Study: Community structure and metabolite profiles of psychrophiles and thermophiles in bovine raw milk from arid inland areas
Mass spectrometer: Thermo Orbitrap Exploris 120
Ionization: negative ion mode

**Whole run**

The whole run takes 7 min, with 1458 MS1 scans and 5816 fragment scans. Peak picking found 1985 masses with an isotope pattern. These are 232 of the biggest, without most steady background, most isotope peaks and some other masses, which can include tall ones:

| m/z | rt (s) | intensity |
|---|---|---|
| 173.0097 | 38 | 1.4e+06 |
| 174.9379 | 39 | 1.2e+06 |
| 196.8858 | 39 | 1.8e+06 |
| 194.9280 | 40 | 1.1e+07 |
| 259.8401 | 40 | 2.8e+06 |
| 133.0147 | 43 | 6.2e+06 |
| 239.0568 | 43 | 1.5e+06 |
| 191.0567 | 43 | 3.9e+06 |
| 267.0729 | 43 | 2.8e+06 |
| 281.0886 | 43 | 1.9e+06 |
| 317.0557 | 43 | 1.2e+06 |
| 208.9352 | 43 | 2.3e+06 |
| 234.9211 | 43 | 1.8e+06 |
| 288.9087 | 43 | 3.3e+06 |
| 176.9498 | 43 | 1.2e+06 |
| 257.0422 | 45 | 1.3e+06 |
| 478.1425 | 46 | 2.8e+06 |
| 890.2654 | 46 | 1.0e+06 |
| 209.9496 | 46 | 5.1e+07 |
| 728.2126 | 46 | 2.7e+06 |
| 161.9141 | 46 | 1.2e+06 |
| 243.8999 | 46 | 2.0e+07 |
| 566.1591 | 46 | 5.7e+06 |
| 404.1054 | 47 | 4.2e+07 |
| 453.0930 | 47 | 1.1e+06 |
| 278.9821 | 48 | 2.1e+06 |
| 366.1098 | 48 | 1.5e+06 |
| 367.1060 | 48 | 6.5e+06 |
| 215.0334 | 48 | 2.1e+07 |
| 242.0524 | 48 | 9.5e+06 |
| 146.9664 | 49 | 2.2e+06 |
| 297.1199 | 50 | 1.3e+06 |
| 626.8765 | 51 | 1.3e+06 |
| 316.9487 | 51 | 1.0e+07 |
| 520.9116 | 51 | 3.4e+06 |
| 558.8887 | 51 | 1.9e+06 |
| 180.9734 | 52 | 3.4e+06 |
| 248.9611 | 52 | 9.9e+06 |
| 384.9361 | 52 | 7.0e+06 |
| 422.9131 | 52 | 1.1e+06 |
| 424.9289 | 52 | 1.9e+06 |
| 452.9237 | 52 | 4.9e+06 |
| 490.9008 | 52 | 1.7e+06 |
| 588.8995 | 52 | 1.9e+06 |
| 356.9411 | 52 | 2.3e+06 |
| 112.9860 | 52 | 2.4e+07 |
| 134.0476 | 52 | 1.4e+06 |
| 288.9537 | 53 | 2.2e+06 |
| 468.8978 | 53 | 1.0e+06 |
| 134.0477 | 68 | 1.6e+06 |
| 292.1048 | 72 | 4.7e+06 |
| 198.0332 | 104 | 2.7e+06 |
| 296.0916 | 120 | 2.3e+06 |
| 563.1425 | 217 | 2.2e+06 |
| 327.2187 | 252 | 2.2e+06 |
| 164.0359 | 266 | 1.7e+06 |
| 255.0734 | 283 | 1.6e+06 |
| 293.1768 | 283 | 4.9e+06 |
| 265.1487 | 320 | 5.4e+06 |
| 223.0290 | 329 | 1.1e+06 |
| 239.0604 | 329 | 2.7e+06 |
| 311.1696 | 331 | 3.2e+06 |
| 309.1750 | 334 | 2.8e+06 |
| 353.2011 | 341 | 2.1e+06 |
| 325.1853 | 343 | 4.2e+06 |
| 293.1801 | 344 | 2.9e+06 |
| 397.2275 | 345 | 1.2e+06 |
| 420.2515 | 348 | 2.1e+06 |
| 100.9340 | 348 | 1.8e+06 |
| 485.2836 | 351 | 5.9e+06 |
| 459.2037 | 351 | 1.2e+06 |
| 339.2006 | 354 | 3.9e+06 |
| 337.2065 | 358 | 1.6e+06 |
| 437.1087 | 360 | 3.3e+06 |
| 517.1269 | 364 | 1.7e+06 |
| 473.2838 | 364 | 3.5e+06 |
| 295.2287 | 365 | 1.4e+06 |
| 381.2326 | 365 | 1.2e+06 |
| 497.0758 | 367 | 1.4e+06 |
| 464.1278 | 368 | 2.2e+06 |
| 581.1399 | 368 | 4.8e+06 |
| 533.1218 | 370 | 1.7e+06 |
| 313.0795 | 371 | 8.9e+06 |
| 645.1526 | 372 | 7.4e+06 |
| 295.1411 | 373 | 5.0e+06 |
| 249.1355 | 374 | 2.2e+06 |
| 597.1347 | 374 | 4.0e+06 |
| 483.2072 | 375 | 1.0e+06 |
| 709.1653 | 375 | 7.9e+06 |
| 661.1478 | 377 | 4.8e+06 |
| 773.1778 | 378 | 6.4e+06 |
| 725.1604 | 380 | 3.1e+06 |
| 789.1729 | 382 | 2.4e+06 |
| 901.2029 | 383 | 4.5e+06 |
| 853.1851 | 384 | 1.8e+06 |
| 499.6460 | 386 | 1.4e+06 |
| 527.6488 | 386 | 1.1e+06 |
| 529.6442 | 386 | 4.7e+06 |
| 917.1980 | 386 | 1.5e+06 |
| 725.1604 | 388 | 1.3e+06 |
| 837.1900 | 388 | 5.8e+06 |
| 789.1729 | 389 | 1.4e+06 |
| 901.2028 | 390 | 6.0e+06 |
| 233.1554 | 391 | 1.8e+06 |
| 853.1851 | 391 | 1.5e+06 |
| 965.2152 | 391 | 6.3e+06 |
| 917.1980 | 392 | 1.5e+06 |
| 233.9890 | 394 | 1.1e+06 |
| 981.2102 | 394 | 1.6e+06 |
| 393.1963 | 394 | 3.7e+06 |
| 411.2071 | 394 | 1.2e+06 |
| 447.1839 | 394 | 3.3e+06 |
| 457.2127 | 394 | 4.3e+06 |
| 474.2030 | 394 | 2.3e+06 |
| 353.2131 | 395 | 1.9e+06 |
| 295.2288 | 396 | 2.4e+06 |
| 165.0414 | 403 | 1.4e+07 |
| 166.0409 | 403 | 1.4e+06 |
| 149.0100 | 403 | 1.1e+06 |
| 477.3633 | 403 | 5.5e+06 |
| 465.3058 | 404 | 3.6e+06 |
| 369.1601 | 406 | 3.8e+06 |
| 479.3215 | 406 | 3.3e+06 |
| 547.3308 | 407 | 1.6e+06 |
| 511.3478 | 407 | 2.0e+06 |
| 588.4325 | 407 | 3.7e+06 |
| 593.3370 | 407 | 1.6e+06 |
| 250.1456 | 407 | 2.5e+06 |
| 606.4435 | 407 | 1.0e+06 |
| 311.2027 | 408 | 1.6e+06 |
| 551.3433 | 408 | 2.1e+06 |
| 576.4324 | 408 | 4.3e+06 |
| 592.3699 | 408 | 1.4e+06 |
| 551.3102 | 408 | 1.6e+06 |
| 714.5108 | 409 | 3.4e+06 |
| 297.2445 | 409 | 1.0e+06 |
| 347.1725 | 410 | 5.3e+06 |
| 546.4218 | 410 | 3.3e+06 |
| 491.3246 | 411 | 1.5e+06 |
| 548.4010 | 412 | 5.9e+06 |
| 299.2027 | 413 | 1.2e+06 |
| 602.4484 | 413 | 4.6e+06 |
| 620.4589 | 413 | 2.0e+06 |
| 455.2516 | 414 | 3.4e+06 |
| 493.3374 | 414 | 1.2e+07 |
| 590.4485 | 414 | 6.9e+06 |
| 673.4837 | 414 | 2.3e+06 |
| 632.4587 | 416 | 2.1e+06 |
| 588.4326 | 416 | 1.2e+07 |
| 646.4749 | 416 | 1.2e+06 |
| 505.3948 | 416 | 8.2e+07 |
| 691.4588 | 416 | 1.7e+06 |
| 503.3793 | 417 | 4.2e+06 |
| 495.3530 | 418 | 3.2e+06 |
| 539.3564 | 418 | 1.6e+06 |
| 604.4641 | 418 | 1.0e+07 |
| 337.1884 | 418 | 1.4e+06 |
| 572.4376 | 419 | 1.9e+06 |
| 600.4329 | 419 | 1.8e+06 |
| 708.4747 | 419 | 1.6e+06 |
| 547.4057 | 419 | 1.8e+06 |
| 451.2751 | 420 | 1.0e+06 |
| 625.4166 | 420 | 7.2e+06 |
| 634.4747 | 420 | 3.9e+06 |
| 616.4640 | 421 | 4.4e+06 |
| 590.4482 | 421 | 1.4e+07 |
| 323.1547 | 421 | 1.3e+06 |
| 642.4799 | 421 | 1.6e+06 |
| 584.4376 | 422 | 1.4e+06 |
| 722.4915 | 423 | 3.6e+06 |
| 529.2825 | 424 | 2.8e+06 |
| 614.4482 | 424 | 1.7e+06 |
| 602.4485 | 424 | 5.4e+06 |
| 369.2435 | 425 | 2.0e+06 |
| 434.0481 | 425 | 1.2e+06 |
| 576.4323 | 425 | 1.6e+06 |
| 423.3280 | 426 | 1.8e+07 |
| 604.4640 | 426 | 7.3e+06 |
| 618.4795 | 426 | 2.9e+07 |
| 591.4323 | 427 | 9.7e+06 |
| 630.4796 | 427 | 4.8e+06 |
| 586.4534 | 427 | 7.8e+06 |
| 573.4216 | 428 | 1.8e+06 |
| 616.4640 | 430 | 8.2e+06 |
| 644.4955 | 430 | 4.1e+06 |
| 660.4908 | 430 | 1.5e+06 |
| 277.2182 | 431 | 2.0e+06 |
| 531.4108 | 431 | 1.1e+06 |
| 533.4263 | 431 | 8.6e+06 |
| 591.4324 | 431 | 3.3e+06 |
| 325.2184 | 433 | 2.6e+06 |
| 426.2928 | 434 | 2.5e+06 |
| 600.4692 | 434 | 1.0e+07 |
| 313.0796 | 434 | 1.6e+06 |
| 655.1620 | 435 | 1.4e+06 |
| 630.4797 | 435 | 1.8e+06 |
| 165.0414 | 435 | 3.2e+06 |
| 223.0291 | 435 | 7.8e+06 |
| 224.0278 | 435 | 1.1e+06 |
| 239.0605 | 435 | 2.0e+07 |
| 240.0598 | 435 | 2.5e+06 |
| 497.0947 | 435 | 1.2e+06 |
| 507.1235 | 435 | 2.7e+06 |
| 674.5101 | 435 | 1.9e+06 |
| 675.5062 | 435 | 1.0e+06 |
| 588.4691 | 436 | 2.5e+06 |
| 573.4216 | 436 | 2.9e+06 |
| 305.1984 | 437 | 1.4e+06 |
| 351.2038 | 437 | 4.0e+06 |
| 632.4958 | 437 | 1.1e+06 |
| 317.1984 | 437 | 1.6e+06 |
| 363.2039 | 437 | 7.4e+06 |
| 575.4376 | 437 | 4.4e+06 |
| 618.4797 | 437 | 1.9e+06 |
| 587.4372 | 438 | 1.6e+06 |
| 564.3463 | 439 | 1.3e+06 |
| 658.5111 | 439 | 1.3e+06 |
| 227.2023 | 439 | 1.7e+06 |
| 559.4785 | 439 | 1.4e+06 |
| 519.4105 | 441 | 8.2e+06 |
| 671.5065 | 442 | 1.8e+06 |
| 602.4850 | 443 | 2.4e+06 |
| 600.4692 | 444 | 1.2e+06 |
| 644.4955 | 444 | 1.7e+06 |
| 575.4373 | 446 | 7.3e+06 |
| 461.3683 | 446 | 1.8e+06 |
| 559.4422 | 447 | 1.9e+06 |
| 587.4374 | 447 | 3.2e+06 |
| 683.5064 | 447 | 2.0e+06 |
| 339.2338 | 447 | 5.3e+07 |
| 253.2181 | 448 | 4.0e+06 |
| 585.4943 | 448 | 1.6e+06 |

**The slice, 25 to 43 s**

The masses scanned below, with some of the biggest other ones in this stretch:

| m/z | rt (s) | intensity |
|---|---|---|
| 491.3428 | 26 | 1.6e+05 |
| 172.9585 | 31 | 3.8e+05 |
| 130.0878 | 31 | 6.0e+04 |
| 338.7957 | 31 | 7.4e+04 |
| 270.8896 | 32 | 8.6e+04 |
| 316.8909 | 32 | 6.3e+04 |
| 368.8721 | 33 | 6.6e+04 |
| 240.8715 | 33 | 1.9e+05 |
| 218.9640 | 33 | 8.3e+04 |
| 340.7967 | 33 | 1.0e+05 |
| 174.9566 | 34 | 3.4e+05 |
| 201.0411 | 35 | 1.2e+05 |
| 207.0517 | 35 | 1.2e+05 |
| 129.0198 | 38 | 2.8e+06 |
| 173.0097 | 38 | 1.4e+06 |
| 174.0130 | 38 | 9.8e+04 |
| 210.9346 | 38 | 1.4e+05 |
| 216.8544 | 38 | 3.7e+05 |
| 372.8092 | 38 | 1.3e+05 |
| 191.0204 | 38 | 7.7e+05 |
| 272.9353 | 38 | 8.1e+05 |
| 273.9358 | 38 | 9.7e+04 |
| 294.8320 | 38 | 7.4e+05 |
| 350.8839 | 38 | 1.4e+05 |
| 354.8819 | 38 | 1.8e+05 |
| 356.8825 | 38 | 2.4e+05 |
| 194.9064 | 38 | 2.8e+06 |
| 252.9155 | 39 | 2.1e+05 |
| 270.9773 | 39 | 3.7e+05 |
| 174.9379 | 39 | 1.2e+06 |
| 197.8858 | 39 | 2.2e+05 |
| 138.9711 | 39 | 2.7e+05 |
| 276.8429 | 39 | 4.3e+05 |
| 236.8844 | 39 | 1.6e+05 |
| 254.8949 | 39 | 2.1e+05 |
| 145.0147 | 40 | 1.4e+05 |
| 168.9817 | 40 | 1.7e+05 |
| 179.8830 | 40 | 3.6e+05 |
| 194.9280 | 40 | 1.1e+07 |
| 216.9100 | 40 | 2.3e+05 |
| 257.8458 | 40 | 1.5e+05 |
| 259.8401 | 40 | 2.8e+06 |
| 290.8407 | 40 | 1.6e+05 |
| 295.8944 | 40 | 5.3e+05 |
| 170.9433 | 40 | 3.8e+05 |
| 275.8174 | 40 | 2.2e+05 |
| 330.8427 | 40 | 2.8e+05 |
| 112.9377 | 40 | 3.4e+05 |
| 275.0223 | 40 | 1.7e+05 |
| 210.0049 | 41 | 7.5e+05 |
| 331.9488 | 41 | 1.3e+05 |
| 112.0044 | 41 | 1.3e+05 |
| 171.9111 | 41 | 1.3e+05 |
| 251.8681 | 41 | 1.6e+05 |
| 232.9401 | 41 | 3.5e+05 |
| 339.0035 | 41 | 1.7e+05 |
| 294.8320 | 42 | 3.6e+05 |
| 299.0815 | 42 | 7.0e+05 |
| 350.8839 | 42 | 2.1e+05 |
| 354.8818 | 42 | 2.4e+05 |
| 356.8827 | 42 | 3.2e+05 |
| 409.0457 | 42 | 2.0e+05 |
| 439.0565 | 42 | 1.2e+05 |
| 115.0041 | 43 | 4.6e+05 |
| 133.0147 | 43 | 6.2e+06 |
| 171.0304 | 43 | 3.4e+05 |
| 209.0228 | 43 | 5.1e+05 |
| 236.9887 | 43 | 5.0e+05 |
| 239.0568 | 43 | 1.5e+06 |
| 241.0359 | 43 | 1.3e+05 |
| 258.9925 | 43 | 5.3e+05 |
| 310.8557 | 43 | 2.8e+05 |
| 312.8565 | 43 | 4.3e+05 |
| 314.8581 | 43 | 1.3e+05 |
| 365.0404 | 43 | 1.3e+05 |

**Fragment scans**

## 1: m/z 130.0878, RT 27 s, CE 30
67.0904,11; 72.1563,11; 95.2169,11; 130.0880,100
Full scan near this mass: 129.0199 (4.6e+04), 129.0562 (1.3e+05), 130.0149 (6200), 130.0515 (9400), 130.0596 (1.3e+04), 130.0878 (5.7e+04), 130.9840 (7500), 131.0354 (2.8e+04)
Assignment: The ion is C6H12NO2-. This scan alone may not settle the call.

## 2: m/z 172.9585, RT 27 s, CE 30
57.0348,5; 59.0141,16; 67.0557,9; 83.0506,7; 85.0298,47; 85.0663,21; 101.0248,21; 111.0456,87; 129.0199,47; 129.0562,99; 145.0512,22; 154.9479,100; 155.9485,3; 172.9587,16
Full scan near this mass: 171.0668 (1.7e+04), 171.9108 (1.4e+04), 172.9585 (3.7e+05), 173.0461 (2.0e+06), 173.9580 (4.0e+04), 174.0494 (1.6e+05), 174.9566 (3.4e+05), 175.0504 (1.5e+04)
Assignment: Mass differences fit H2O to 154.9479. The spectrum may be mixed.

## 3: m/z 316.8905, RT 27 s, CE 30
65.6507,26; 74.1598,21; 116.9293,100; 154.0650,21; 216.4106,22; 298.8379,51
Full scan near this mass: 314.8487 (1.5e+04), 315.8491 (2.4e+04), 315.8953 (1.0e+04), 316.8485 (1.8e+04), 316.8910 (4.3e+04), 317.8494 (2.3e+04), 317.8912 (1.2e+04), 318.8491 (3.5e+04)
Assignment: Reads as inorganic or metal-containing ion. This scan alone may not settle the call. (p = 0.78)

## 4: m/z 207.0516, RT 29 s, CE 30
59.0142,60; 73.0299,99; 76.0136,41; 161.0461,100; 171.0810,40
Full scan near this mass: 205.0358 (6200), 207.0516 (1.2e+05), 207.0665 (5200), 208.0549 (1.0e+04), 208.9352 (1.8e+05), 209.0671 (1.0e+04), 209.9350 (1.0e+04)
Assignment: The ion is C7H11O7-. (p = 0.99).
Fragment ions:
59.0142 C2H3O2- (loss of C5H8O5)
73.0299 C3H5O2- (loss of C4H6O5)
161.0461 C6H9O5- (loss of CH2O2)

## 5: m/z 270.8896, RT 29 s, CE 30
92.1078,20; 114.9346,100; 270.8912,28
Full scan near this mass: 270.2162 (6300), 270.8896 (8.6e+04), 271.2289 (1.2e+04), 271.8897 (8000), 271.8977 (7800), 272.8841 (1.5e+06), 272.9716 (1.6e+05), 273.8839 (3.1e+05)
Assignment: Reads as inorganic or metal-containing ion. This scan alone may not settle the call. (p = 0.78)

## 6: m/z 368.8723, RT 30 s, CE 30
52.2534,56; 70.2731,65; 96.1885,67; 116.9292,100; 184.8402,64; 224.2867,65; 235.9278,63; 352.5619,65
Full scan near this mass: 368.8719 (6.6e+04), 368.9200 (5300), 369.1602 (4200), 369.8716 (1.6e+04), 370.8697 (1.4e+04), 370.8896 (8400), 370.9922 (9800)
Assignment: Best ion formula, uncertain: C12H5Cl4O3S-. Much of the strong signal is not assigned to this ion.

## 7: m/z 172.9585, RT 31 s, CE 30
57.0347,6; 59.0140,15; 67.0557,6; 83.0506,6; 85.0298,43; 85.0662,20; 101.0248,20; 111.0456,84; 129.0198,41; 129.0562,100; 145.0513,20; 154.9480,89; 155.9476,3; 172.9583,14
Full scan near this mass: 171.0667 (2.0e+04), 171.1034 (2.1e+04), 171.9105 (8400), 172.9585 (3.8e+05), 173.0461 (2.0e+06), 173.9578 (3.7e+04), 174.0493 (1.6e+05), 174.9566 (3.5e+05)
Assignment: Mass differences fit H2O to 154.9480. The spectrum may be mixed.

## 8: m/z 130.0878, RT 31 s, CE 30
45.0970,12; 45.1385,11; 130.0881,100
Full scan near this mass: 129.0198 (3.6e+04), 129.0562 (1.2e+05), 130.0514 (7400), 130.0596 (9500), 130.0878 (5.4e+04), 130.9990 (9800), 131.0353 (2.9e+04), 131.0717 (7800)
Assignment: The ion is C6H12NO2-. This scan alone may not settle the call.

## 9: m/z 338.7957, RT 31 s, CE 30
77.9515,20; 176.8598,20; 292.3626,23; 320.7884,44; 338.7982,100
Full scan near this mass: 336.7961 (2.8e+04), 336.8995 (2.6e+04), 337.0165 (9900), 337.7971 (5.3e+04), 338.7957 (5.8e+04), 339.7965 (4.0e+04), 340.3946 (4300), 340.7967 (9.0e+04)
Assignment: Reads as inorganic or metal-containing ion. (p = 0.65)

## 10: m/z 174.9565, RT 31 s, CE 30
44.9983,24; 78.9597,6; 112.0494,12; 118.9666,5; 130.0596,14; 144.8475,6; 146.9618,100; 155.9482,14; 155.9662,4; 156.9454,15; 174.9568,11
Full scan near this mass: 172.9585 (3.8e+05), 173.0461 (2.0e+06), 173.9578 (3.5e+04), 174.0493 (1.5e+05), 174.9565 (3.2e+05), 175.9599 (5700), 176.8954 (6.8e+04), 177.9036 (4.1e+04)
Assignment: Reads as inorganic or metal-containing ion. This scan alone may not settle the call. (p = 0.78)

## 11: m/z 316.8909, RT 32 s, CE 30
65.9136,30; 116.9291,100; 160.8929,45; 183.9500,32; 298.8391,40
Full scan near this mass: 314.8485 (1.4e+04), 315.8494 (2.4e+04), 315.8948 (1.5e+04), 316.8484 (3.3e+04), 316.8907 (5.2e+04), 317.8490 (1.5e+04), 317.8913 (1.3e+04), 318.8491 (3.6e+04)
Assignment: Reads as inorganic or metal-containing ion. (p = 0.65)

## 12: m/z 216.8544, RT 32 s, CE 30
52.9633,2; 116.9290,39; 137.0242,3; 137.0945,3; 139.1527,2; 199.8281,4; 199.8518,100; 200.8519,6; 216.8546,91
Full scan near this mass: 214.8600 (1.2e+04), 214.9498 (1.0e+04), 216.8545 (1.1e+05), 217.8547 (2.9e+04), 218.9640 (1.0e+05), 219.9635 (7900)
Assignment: Reads as inorganic or metal-containing ion. (p = 0.80)

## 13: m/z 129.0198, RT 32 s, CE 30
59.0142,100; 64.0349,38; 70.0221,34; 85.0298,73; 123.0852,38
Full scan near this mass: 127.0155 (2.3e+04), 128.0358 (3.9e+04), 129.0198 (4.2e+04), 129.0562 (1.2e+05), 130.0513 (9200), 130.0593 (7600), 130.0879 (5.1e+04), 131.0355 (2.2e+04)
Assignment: Ion C5H5O4-, likely [M-H]- of C5H6O4; structure open. (p = 0.74) The spectrum may be mixed.
Ranked candidates for C5H6O4 [M-H]-:
4-hydroxy-3-oxopent-4-enoic acid, C=C(O)C(=O)CC(=O)O 0.14
3,4-dioxopentanoic acid, CC(=O)C(=O)CC(=O)O 0.05
not listed 0.81
Fragment ions:
59.0142 C2H3O2- (loss of C3H2O2)
85.0298 C4H5O2- (loss of CO2)

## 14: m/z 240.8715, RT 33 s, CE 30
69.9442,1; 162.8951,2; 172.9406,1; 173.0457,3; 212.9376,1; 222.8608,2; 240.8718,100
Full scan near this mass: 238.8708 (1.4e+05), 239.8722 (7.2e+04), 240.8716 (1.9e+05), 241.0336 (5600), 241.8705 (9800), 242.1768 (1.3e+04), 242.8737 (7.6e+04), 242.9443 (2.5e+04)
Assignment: Reads as inorganic or metal-containing ion. (p = 0.80)

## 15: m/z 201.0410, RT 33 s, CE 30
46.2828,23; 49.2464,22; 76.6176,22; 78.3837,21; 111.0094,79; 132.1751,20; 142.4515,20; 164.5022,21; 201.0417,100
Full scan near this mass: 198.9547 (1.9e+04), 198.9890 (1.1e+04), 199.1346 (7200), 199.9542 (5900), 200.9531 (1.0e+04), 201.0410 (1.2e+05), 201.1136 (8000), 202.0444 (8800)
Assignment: The ion is C8H9O6-. This scan alone may not settle the call.

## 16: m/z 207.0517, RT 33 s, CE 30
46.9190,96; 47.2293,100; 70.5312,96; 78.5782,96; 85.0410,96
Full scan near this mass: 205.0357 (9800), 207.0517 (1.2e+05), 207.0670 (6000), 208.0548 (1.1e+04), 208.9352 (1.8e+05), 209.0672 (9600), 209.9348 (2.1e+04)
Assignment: The ion is C7H11O7-. This scan alone may not settle the call. Much of the strong signal is not assigned to this ion.

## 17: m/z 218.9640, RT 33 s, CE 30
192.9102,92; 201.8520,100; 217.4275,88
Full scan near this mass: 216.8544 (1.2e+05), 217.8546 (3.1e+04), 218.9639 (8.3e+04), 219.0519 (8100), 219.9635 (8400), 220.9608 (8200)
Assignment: Reads as inorganic or metal-containing ion. This scan alone may not settle the call. (p = 0.78)

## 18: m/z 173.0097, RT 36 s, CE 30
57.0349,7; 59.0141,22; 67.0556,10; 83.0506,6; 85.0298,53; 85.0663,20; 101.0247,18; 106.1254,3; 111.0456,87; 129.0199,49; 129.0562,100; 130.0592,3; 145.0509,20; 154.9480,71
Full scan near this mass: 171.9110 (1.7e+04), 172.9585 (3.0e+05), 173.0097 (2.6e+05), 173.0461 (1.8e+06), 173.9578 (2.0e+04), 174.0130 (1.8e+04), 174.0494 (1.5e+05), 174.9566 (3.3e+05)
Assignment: Ion C6H5O6-, likely [M-H]- of C6H6O6; structure open. Much of the strong signal is not assigned to this ion. The spectrum may be mixed.

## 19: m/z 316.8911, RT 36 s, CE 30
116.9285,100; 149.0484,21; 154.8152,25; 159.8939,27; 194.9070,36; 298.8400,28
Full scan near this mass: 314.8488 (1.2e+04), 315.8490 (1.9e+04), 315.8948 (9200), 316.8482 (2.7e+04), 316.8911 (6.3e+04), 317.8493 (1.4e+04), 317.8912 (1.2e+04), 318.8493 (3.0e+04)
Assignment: Reads as inorganic or metal-containing ion. (p = 0.80)

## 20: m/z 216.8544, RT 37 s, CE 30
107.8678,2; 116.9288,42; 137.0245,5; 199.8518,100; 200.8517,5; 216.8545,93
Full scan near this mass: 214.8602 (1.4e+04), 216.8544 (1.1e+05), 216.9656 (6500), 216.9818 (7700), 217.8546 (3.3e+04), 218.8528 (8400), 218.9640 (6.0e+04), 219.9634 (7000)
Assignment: Reads as inorganic or metal-containing ion. (p = 0.80)

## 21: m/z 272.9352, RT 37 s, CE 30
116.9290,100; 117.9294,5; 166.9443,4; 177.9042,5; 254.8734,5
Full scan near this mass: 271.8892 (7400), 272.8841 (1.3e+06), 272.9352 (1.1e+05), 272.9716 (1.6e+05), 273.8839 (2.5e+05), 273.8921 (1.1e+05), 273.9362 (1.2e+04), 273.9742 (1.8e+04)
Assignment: Reads as inorganic or metal-containing ion. (p = 0.80) The spectrum may be mixed.

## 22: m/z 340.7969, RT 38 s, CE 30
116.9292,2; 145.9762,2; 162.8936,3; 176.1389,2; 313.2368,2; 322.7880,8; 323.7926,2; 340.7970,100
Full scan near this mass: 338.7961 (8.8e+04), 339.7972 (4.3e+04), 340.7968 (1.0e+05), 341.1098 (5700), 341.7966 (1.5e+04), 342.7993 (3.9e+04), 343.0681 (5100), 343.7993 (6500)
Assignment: Reads as inorganic or metal-containing ion. (p = 0.80)

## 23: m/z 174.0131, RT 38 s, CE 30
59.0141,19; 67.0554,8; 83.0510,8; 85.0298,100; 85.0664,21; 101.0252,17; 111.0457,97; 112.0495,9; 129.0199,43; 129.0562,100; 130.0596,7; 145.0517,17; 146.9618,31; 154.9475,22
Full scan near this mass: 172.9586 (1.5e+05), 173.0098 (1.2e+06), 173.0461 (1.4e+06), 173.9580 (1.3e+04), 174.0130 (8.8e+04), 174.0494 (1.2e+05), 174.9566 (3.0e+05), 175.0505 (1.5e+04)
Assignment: The ion is C6H5O6-. What was isolated is the M+1 isotope of that ion. The spectrum may be mixed.

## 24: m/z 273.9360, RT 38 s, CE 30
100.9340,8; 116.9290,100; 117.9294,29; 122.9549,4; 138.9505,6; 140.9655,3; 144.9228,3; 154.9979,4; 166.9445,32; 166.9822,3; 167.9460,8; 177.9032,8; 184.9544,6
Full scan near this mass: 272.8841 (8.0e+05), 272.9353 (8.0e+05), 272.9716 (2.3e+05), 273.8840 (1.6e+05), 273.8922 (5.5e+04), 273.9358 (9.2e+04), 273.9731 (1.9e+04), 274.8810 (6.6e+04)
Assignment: Reads as inorganic or metal-containing ion. (p = 0.65) The spectrum may be mixed.

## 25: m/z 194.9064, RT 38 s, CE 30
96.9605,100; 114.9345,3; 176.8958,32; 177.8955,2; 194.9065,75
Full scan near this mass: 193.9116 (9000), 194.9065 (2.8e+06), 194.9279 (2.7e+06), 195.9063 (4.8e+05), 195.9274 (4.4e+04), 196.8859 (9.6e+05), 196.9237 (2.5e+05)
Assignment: Reads as inorganic or metal-containing ion. (p = 0.65)

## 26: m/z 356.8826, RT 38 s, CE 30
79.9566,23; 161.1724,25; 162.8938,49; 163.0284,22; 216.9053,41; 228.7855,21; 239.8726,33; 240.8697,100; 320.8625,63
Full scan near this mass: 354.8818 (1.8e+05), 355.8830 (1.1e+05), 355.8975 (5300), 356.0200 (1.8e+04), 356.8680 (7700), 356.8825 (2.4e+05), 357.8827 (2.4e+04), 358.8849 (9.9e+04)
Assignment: Reads as inorganic or metal-containing ion. (p = 0.80)

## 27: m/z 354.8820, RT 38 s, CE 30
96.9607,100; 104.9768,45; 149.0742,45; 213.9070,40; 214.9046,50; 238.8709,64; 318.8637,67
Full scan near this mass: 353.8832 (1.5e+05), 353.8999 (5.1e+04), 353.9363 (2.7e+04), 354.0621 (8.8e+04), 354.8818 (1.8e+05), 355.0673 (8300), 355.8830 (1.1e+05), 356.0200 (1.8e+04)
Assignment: Reads as inorganic or metal-containing ion. (p = 0.65)

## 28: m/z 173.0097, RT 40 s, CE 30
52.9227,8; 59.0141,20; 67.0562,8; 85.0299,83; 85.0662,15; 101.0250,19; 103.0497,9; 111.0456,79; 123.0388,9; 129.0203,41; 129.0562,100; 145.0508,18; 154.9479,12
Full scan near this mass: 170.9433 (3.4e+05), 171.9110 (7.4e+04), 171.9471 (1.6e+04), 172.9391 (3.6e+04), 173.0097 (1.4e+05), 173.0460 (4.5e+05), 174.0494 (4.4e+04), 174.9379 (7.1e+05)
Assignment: Ion C6H5O6-, likely [M-H]- of C6H6O6; structure open. The spectrum may be mixed.

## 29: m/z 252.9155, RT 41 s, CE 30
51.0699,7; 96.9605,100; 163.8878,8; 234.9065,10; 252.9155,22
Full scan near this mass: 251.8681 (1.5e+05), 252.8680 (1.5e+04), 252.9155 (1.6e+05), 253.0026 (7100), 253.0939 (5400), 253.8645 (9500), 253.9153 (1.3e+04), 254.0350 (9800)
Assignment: Reads as inorganic or metal-containing ion. This scan alone may not settle the call. (p = 0.78)

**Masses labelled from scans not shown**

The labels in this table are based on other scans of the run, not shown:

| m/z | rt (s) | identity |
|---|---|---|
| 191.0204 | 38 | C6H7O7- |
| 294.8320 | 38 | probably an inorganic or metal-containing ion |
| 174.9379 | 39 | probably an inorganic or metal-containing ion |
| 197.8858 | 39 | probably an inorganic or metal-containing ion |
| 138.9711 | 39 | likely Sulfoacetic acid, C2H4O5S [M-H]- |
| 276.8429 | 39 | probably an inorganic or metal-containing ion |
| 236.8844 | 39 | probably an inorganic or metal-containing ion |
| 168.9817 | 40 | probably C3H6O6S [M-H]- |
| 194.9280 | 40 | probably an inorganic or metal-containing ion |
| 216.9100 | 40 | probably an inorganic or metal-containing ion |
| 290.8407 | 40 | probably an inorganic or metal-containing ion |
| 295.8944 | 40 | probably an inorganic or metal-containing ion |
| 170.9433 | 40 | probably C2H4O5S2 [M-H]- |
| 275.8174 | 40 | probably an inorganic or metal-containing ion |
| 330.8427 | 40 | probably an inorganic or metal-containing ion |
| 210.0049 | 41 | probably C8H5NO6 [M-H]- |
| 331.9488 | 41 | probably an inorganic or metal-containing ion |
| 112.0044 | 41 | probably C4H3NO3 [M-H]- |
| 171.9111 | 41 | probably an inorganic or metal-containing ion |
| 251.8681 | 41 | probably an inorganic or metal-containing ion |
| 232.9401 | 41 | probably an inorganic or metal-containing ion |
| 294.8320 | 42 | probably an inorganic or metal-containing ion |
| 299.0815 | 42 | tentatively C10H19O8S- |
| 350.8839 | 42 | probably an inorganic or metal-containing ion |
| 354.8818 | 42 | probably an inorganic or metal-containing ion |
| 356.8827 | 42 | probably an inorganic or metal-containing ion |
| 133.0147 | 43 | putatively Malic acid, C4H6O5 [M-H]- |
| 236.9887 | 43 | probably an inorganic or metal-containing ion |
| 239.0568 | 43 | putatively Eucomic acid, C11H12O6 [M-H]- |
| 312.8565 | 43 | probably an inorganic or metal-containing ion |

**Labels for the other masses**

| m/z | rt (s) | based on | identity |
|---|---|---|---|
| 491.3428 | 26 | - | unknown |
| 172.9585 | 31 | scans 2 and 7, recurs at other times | unknown (perhaps background, or a peak's tail) |
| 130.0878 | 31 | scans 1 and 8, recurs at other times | probably C6H12NO2- (perhaps background, or a peak's tail) |
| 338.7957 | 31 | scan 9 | probably an inorganic or metal-containing ion |
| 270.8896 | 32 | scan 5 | probably an inorganic or metal-containing ion |
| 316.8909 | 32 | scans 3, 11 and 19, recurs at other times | probably an inorganic or metal-containing ion (perhaps background, or a peak's tail) |
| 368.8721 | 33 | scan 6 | tentatively C12H5Cl4O3S- (the spectrum may be mixed) |
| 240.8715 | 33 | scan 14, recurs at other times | probably an inorganic or metal-containing ion (perhaps background, or a peak's tail) |
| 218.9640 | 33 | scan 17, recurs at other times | probably an inorganic or metal-containing ion (perhaps background, or a peak's tail) |
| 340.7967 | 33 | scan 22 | probably an inorganic or metal-containing ion |
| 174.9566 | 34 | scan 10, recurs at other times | probably an inorganic or metal-containing ion (perhaps background, or a peak's tail) |
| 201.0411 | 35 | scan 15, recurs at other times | probably C8H9O6- (perhaps background, or a peak's tail) |
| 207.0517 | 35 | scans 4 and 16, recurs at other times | C7H11O7- (perhaps background, or a peak's tail) |
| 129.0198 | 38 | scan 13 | probably C5H6O4 [M-H]- (the spectrum may be mixed) |
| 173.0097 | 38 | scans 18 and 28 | probably C6H6O6 [M-H]- (the spectrum may be mixed) |
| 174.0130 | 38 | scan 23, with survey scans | probably an isotope peak of 173.0097 |
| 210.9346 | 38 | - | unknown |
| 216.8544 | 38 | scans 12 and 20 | probably an inorganic or metal-containing ion |
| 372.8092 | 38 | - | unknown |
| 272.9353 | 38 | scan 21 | probably an inorganic or metal-containing ion |
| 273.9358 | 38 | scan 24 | probably an inorganic or metal-containing ion |
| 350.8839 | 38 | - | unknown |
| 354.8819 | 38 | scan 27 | probably an inorganic or metal-containing ion |
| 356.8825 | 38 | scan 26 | probably an inorganic or metal-containing ion |
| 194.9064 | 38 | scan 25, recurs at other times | probably an inorganic or metal-containing ion (perhaps background, or a peak's tail) |
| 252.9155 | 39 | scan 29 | probably an inorganic or metal-containing ion |
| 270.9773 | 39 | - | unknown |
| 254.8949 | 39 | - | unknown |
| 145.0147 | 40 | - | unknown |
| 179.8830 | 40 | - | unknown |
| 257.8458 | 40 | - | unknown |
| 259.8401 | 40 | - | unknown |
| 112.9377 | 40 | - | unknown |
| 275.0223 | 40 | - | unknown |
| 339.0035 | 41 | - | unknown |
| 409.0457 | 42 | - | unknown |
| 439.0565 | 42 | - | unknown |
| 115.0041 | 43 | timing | probably [M-H-H2O]- of the molecule that gives 133.0147 (putatively Malic acid) |
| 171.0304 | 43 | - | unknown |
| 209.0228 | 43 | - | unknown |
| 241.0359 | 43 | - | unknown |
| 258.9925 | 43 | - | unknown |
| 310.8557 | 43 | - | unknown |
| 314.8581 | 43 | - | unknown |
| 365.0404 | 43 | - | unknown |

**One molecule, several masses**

- At 43 s, 2 masses probably come from one molecule, putatively Malic acid (C4H6O5): 133.0147 [M-H]- and 115.0041 [M-H-H2O]-.